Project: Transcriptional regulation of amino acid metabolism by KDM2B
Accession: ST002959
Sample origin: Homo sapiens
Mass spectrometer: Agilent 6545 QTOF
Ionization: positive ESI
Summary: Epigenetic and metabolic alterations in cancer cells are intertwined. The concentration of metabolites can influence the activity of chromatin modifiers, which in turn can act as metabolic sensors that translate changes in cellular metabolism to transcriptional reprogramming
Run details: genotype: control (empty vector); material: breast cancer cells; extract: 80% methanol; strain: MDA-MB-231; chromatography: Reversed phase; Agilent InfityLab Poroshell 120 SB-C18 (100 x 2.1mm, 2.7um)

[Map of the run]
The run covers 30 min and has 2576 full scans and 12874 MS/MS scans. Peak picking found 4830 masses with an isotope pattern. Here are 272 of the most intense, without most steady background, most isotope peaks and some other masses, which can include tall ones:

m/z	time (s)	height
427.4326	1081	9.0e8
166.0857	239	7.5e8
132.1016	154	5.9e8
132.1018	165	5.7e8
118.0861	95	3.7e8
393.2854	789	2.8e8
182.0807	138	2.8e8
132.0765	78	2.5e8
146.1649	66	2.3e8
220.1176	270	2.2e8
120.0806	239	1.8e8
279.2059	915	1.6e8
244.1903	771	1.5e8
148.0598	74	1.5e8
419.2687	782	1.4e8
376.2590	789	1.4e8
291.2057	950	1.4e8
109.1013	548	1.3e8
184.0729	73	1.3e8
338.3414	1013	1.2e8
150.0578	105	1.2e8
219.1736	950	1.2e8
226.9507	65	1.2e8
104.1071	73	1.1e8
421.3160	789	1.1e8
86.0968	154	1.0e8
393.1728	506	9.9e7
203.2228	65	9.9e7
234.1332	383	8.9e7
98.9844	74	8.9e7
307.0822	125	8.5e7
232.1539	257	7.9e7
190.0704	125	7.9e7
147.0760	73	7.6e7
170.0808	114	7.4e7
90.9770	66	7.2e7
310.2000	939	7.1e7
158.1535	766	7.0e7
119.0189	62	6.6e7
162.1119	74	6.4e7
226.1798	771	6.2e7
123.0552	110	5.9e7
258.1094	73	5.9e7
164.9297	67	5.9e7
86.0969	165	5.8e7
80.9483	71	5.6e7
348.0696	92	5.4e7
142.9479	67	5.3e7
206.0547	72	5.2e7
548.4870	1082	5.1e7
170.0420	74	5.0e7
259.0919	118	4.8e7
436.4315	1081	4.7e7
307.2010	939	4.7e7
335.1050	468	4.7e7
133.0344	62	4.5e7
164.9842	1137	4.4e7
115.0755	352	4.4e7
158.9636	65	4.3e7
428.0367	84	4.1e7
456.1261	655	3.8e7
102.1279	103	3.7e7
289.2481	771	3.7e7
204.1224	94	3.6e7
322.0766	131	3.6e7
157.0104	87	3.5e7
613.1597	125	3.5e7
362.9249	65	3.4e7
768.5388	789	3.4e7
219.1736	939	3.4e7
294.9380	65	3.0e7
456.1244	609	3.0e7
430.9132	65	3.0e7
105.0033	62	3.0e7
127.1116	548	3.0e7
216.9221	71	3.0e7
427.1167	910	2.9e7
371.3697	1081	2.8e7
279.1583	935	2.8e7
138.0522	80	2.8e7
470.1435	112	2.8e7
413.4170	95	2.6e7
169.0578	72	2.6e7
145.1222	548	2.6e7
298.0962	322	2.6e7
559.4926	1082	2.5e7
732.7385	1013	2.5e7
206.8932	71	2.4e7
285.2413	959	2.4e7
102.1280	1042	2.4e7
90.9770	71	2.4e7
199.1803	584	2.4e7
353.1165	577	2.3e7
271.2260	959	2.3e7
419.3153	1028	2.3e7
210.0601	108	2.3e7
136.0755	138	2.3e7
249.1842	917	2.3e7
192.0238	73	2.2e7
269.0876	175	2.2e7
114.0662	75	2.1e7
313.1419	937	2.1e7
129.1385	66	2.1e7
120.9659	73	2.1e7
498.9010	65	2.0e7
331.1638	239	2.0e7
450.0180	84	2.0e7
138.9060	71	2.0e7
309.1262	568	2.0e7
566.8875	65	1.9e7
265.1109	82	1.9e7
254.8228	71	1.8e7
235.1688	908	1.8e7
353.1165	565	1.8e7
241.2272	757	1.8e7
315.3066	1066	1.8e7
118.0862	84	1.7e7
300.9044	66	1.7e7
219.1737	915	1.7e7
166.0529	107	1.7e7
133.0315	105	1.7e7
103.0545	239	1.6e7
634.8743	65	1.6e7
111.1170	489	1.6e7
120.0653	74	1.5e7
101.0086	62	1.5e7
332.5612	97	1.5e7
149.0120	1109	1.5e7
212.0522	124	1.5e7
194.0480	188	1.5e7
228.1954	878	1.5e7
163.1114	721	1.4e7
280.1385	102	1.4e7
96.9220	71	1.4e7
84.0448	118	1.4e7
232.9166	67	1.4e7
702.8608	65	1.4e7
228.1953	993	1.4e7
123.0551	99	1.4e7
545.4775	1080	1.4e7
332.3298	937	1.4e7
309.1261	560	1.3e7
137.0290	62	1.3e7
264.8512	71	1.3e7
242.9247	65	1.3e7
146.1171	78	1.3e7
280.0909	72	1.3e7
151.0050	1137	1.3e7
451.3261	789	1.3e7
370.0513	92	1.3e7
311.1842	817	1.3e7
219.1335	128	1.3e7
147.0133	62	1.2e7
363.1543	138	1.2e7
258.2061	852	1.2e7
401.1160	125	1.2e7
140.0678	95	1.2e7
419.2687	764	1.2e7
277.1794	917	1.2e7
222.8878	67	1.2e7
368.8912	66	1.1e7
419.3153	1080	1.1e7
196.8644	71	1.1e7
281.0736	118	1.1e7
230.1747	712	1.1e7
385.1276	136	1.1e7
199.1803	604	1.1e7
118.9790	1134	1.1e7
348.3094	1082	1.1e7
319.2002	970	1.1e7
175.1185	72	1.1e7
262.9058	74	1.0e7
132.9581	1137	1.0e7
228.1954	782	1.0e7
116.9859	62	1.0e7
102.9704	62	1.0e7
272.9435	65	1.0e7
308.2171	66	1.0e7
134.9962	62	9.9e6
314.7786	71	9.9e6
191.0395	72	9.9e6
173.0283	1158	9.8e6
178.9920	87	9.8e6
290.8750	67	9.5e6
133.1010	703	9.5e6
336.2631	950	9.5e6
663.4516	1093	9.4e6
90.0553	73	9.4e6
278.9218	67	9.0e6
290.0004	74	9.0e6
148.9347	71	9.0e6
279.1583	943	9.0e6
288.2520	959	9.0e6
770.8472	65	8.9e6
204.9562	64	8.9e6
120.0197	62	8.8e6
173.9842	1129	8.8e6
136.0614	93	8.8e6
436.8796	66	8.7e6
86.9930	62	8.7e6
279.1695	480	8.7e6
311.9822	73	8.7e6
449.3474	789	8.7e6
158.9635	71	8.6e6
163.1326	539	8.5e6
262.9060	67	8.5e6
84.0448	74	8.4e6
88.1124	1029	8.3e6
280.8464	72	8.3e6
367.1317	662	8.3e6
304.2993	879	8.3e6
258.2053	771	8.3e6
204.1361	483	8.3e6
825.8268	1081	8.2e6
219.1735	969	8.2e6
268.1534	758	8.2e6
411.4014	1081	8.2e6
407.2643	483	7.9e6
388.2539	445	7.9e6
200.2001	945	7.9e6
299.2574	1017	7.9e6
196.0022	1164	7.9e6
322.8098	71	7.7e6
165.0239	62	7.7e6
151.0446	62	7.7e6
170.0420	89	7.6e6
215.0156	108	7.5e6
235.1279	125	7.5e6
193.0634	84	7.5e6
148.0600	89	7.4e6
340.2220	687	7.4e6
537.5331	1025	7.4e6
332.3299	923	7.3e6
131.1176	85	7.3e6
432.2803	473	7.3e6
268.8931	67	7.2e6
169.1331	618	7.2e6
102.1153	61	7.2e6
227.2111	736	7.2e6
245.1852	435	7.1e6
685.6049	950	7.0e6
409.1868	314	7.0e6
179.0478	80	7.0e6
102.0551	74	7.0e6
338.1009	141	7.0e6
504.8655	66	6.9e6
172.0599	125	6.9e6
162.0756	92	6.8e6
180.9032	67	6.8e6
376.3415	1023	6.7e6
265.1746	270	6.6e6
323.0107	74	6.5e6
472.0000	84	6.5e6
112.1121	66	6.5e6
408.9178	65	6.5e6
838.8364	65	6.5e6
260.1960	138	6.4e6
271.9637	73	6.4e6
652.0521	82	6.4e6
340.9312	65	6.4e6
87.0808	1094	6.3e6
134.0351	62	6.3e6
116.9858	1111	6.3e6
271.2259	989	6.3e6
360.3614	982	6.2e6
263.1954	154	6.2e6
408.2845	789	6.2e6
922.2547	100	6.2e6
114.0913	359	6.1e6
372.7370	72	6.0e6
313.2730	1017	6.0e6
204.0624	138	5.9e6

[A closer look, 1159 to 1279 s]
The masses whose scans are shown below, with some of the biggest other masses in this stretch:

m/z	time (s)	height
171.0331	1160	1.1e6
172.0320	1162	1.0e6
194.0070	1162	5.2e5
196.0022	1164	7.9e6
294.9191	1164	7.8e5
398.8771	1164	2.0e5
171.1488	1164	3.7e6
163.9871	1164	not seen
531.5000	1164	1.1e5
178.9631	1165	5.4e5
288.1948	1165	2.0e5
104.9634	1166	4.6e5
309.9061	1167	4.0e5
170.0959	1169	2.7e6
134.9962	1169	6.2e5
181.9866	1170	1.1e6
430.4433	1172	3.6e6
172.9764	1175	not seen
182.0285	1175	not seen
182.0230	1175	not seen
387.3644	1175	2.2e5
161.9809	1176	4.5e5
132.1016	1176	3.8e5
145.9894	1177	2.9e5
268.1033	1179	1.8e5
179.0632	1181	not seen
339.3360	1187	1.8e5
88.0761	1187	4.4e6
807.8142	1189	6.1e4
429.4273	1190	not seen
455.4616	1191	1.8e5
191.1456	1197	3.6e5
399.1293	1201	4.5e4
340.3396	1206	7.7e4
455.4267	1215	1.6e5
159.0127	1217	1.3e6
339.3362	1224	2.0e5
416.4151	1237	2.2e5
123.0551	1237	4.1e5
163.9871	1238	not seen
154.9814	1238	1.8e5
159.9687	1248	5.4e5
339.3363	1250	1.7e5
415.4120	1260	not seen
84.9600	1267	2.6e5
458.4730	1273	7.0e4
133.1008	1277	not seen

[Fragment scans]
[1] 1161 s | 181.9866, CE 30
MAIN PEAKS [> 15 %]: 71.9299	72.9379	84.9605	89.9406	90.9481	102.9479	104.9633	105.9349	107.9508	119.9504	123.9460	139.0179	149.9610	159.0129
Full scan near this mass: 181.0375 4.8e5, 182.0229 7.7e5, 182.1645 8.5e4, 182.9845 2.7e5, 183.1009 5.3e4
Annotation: Reads as inorganic or metal-containing ion.

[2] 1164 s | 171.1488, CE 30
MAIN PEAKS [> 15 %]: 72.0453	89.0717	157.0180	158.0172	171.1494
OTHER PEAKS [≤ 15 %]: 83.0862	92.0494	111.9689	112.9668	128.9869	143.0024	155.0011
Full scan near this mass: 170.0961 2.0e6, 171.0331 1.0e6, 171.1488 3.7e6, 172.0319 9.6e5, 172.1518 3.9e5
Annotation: Tentative composition C9H19N2O+.

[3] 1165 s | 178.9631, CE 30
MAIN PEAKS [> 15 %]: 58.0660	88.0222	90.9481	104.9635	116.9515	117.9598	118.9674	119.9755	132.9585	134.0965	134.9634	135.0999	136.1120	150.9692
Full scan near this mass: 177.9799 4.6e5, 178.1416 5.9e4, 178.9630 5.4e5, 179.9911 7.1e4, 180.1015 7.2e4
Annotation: Reads as inorganic or metal-containing ion.

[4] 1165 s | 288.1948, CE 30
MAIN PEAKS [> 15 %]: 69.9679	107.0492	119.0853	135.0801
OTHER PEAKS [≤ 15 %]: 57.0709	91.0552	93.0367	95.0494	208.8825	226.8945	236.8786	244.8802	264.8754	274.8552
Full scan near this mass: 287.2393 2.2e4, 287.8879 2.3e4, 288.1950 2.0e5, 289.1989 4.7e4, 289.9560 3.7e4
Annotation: Tentative composition C18H26NO2+. This spectrum alone may not be enough to confirm it.
Peaks: m/z 57.0709 C4H9+; m/z 91.0552 C7H7+; m/z 95.0494 C6H7O+; m/z 107.0492 C7H7O+; m/z 119.0853 C9H11+; m/z 135.0801 C9H11O+

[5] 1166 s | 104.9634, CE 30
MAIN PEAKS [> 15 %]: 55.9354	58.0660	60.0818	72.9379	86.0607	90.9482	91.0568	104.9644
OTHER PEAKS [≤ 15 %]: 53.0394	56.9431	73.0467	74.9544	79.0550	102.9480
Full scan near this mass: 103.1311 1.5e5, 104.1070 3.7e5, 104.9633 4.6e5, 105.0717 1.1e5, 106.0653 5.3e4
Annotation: Reads as iron adduct ion (FeCH5O2+).

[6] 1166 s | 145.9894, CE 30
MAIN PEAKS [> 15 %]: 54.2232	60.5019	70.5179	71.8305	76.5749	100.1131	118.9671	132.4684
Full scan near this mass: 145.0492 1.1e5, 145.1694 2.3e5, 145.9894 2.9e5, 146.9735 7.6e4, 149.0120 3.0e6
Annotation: Reads as inorganic or metal-containing ion. A better scan would help confirm this.

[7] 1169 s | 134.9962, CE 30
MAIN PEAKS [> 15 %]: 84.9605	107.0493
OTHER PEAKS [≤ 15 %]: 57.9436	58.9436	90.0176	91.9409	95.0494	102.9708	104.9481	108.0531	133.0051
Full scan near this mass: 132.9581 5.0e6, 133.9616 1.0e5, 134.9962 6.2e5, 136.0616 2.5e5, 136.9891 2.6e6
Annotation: Unassigned.

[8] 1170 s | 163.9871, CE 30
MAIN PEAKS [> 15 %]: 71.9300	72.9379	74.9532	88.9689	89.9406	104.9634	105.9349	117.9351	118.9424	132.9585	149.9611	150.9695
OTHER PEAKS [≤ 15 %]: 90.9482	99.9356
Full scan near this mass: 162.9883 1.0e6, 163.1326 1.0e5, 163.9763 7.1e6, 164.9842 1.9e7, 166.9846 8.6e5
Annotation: Reads as inorganic or metal-containing ion.

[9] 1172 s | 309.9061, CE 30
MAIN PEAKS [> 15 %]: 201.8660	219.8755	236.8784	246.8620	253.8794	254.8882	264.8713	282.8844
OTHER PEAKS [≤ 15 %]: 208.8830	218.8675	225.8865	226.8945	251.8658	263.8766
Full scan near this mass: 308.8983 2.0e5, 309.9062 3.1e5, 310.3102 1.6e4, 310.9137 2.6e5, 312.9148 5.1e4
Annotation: Reads as inorganic or metal-containing ion.

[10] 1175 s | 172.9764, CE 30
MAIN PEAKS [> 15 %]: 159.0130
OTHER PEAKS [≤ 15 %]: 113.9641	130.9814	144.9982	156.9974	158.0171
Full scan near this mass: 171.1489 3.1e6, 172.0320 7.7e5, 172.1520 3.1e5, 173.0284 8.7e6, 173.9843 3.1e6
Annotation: Reads as inorganic or metal-containing ion.

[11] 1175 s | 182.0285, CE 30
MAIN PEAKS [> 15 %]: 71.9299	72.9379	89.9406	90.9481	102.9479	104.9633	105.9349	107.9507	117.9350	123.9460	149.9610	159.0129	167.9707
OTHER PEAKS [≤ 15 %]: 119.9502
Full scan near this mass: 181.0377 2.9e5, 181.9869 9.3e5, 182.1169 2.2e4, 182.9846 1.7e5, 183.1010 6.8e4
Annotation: Reads as inorganic or metal-containing ion.

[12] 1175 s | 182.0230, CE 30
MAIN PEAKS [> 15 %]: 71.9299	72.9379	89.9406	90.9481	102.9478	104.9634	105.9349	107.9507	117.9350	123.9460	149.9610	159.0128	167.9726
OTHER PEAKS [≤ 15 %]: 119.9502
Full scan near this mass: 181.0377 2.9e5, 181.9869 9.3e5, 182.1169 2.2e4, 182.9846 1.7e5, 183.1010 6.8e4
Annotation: Reads as inorganic or metal-containing ion.

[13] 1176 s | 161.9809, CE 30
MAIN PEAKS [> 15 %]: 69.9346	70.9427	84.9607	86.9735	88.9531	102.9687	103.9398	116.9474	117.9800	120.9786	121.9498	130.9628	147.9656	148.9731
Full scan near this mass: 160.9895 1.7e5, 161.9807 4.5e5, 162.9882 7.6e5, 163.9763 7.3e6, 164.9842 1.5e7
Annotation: Reads as inorganic or metal-containing ion.

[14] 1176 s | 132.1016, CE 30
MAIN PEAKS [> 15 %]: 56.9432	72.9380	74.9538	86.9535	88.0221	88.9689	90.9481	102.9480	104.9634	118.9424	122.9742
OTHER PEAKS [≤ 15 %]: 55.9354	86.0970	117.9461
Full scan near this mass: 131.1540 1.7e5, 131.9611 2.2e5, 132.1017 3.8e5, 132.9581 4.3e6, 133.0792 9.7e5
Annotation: The ion is C6H14NO2+. Much of the strong signal is not assigned to this ion.

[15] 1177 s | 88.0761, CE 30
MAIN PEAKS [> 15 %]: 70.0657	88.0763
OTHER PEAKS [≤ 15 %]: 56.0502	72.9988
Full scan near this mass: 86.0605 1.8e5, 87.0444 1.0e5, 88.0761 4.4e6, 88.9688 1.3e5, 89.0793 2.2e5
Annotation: The ion is C4H10NO+.
Candidates, with the chance of each: Diethanolamine, OCCNCCO as [M+H-H2O]+: 28%; 1,2-dimethylaziridin-2-ol, CN1CC1(C)O as [M+H]+: 5%; 2-(1-Aziridinyl)ethanol, OCCN1CC1 as [M+H]+: 4%; not listed: 63%
Peaks: m/z 56.0502 C3H6N+; m/z 70.0657 C4H8N+; m/z 88.0763 C4H10NO+ (precursor)

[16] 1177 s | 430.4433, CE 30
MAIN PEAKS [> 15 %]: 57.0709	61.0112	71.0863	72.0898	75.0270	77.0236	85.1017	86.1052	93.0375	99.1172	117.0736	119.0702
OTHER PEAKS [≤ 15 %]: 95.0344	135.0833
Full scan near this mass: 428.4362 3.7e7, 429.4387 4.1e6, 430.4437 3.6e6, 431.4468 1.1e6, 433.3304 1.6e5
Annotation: By mass alone: 119.0702 C5H11O3+, 99.1172 C7H15+, 85.1017 C6H13+, 77.0236 C2H5O3+, 71.0863 C5H11+.

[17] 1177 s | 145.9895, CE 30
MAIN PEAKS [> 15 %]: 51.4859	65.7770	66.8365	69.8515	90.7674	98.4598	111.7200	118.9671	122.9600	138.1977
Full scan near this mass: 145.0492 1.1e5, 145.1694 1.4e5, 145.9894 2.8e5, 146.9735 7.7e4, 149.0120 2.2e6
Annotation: Reads as inorganic or metal-containing ion. A better scan would help confirm this.

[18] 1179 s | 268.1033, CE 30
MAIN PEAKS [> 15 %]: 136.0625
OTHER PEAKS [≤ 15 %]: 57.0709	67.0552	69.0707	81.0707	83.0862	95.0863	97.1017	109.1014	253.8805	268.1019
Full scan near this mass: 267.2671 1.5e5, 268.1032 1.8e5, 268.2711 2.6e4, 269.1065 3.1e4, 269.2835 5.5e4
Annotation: Tentatively Adenosine, Nc1ncnc2c1ncn2C1OC(CO)C(O)C1O (C10H13N5O4, [M+H]+).
Candidates for C10H13N5O4 [M+H]+, with the chance of each: Adenosine, Nc1ncnc2c1ncn2C1OC(CO)C(O)C1O: 54%; not listed: 46%
Peaks: m/z 57.0709 C4H9+; m/z 67.0552 C5H7+; m/z 69.0707 C5H9+; m/z 81.0707 C6H9+; m/z 83.0862 C6H11+; m/z 95.0863 C7H11+; m/z 97.1017 C7H13+; m/z 136.0625 C5H6N5+; m/z 268.1019 C10H14N5O4+ (precursor)

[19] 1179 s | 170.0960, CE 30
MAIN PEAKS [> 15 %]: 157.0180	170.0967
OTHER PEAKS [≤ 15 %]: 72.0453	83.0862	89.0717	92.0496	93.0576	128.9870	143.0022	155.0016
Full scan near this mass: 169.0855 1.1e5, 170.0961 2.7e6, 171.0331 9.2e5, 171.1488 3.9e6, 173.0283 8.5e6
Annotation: Tentative composition C12H12N+.

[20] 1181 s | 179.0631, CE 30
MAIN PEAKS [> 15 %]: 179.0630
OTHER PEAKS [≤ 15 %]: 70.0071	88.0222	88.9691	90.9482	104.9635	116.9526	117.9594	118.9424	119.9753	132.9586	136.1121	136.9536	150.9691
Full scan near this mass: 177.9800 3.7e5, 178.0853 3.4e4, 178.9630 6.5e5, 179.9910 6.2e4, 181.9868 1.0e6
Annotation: Reads as inorganic or metal-containing ion.

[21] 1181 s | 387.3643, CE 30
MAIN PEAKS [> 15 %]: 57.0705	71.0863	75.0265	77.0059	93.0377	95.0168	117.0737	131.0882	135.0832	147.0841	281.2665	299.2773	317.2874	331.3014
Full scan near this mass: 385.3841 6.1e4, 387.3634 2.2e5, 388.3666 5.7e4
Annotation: By mass alone: 57.0705 C4H9+.

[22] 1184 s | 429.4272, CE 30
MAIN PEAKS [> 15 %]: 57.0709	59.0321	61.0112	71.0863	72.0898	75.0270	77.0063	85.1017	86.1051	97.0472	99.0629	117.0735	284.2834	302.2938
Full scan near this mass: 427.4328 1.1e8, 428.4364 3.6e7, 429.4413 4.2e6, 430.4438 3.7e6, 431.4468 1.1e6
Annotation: By mass alone: 85.1017 C6H13+, 71.0863 C5H11+.

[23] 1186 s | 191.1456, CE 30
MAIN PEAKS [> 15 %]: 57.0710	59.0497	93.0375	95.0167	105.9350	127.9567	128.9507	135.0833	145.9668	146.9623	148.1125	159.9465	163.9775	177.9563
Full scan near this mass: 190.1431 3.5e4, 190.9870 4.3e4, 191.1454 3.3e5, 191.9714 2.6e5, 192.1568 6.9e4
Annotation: Neutral losses: C4H8 to 135.0833. By mass alone: 59.0497 C3H7O+.

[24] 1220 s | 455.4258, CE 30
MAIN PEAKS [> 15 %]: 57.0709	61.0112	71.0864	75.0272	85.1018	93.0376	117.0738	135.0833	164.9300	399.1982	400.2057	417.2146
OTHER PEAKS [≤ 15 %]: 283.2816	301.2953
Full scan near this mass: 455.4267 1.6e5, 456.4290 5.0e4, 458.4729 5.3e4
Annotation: By mass alone: 85.1018 C6H13+.

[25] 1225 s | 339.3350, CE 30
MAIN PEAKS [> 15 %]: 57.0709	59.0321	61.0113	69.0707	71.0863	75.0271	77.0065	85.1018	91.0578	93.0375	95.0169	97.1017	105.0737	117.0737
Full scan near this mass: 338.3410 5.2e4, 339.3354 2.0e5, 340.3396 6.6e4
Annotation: By mass alone: 97.1017 C7H13+, 85.1018 C6H13+.

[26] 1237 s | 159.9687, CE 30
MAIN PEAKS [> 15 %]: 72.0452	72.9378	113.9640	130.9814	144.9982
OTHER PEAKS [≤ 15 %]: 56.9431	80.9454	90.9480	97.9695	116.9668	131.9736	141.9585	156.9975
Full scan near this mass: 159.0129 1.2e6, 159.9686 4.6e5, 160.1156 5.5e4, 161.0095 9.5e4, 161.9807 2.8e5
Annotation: Reads as inorganic or metal-containing ion. A better scan would help confirm this.

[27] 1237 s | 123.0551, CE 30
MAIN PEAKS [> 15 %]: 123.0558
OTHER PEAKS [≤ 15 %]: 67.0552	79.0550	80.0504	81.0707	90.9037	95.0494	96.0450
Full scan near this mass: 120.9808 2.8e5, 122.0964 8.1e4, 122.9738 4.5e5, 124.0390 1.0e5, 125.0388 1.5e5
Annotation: Tentatively Nicotinamide, NC(=O)c1cccnc1 (C6H6N2O, [M+H]+).

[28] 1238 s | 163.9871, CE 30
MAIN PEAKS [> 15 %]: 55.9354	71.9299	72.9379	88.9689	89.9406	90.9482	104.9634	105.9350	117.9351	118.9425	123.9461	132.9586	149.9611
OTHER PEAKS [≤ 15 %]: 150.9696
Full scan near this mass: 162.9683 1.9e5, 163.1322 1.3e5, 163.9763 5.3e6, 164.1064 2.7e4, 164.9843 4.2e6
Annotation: Reads as inorganic or metal-containing ion.

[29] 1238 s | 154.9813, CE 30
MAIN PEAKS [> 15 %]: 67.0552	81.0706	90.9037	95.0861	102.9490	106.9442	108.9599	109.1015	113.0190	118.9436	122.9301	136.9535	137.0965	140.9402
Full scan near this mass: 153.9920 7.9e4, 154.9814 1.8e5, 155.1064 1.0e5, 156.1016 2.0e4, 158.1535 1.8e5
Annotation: No confident match or formula.

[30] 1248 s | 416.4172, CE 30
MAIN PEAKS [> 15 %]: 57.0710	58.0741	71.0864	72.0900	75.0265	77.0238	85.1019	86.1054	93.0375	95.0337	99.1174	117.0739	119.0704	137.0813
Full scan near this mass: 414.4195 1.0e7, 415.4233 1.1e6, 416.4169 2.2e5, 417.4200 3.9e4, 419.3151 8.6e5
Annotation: By mass alone: 137.0813 C5H13O4+, 119.0704 C5H11O3+, 99.1174 C7H15+, 85.1019 C6H13+, 77.0238 C2H5O3+.

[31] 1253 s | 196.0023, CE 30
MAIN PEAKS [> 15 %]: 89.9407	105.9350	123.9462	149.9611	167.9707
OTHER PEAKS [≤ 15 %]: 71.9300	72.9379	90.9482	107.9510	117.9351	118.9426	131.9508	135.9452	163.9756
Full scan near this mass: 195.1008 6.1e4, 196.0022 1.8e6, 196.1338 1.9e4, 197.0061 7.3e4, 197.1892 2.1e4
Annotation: Reads as inorganic or metal-containing ion.

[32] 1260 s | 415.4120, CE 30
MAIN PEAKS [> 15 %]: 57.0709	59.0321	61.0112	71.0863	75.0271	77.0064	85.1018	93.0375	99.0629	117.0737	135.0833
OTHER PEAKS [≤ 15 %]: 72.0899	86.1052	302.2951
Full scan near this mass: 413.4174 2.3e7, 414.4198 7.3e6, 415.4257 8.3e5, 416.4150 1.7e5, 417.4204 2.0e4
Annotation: By mass alone: 85.1018 C6H13+.

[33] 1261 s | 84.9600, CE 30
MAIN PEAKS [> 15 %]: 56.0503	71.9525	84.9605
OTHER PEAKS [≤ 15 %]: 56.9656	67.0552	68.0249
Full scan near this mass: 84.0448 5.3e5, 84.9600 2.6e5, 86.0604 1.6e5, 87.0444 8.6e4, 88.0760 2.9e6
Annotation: Neutral losses: CO to 56.9656.

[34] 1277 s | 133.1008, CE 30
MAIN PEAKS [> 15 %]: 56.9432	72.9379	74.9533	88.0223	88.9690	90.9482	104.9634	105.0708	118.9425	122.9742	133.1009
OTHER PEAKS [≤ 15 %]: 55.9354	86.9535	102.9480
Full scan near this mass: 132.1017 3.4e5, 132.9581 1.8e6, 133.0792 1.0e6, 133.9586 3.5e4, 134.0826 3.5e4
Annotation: Reads as inorganic or metal-containing ion.

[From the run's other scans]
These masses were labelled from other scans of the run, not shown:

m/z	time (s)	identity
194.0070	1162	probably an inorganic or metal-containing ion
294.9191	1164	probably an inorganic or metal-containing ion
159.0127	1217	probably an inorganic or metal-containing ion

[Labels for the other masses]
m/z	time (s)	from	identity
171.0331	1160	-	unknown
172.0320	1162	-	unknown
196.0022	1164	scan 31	probably an inorganic or metal-containing ion
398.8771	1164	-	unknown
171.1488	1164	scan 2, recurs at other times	tentatively C9H19N2O+ (perhaps background, or a peak's tail)
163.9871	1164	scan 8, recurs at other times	probably an inorganic or metal-containing ion (not in the survey scan, so doubtful) (perhaps background, or a peak's tail)
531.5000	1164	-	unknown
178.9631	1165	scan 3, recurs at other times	probably an inorganic or metal-containing ion (perhaps background, or a peak's tail)
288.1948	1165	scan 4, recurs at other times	tentatively C18H26NO2+ (perhaps background, or a peak's tail)
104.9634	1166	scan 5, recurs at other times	probably an iron adduct ion (perhaps background, or a peak's tail)
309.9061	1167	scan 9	probably an inorganic or metal-containing ion
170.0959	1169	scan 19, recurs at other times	tentatively C12H12N+ (perhaps background, or a peak's tail)
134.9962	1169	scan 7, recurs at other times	unknown (perhaps background, or a peak's tail)
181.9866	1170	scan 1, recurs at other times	probably an inorganic or metal-containing ion (perhaps background, or a peak's tail)
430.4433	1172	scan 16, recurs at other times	unknown (perhaps background, or a peak's tail)
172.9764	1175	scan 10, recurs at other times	probably an inorganic or metal-containing ion (not in the survey scan, so doubtful) (perhaps background, or a peak's tail)
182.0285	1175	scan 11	probably an inorganic or metal-containing ion (not in the survey scan, so doubtful)
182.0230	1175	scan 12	probably an inorganic or metal-containing ion (not in the survey scan, so doubtful)
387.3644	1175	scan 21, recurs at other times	unknown (perhaps background, or a peak's tail)
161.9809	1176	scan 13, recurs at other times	probably an inorganic or metal-containing ion (perhaps background, or a peak's tail)
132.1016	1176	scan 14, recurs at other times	probably C6H14NO2+ (the spectrum may be mixed) (perhaps background, or a peak's tail)
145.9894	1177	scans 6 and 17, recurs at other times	probably an inorganic or metal-containing ion (perhaps background, or a peak's tail)
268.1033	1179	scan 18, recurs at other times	tentatively Adenosine, C10H13N5O4 [M+H]+ (perhaps background, or a peak's tail)
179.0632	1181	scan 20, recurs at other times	probably an inorganic or metal-containing ion (not in the survey scan, so doubtful) (perhaps background, or a peak's tail)
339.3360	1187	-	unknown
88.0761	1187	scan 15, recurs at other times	C4H10NO+ (perhaps background, or a peak's tail)
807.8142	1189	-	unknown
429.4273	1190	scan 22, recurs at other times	unknown (perhaps background, or a peak's tail)
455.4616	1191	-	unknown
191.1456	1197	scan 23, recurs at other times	unknown (perhaps background, or a peak's tail)
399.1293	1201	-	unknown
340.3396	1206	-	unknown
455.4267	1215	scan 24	unknown
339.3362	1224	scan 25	unknown
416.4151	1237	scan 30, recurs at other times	unknown (perhaps background, or a peak's tail)
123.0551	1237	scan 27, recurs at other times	tentatively Nicotinamide, C6H6N2O [M+H]+ (perhaps background, or a peak's tail)
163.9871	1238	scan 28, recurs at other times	probably an inorganic or metal-containing ion (not in the survey scan, so doubtful) (perhaps background, or a peak's tail)
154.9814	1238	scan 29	unknown
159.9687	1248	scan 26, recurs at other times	probably an inorganic or metal-containing ion (perhaps background, or a peak's tail)
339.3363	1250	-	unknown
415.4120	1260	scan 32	unknown
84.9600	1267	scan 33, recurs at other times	unknown (perhaps background, or a peak's tail)
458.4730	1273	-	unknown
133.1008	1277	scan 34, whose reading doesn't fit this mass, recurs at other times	unknown (perhaps background, or a peak's tail)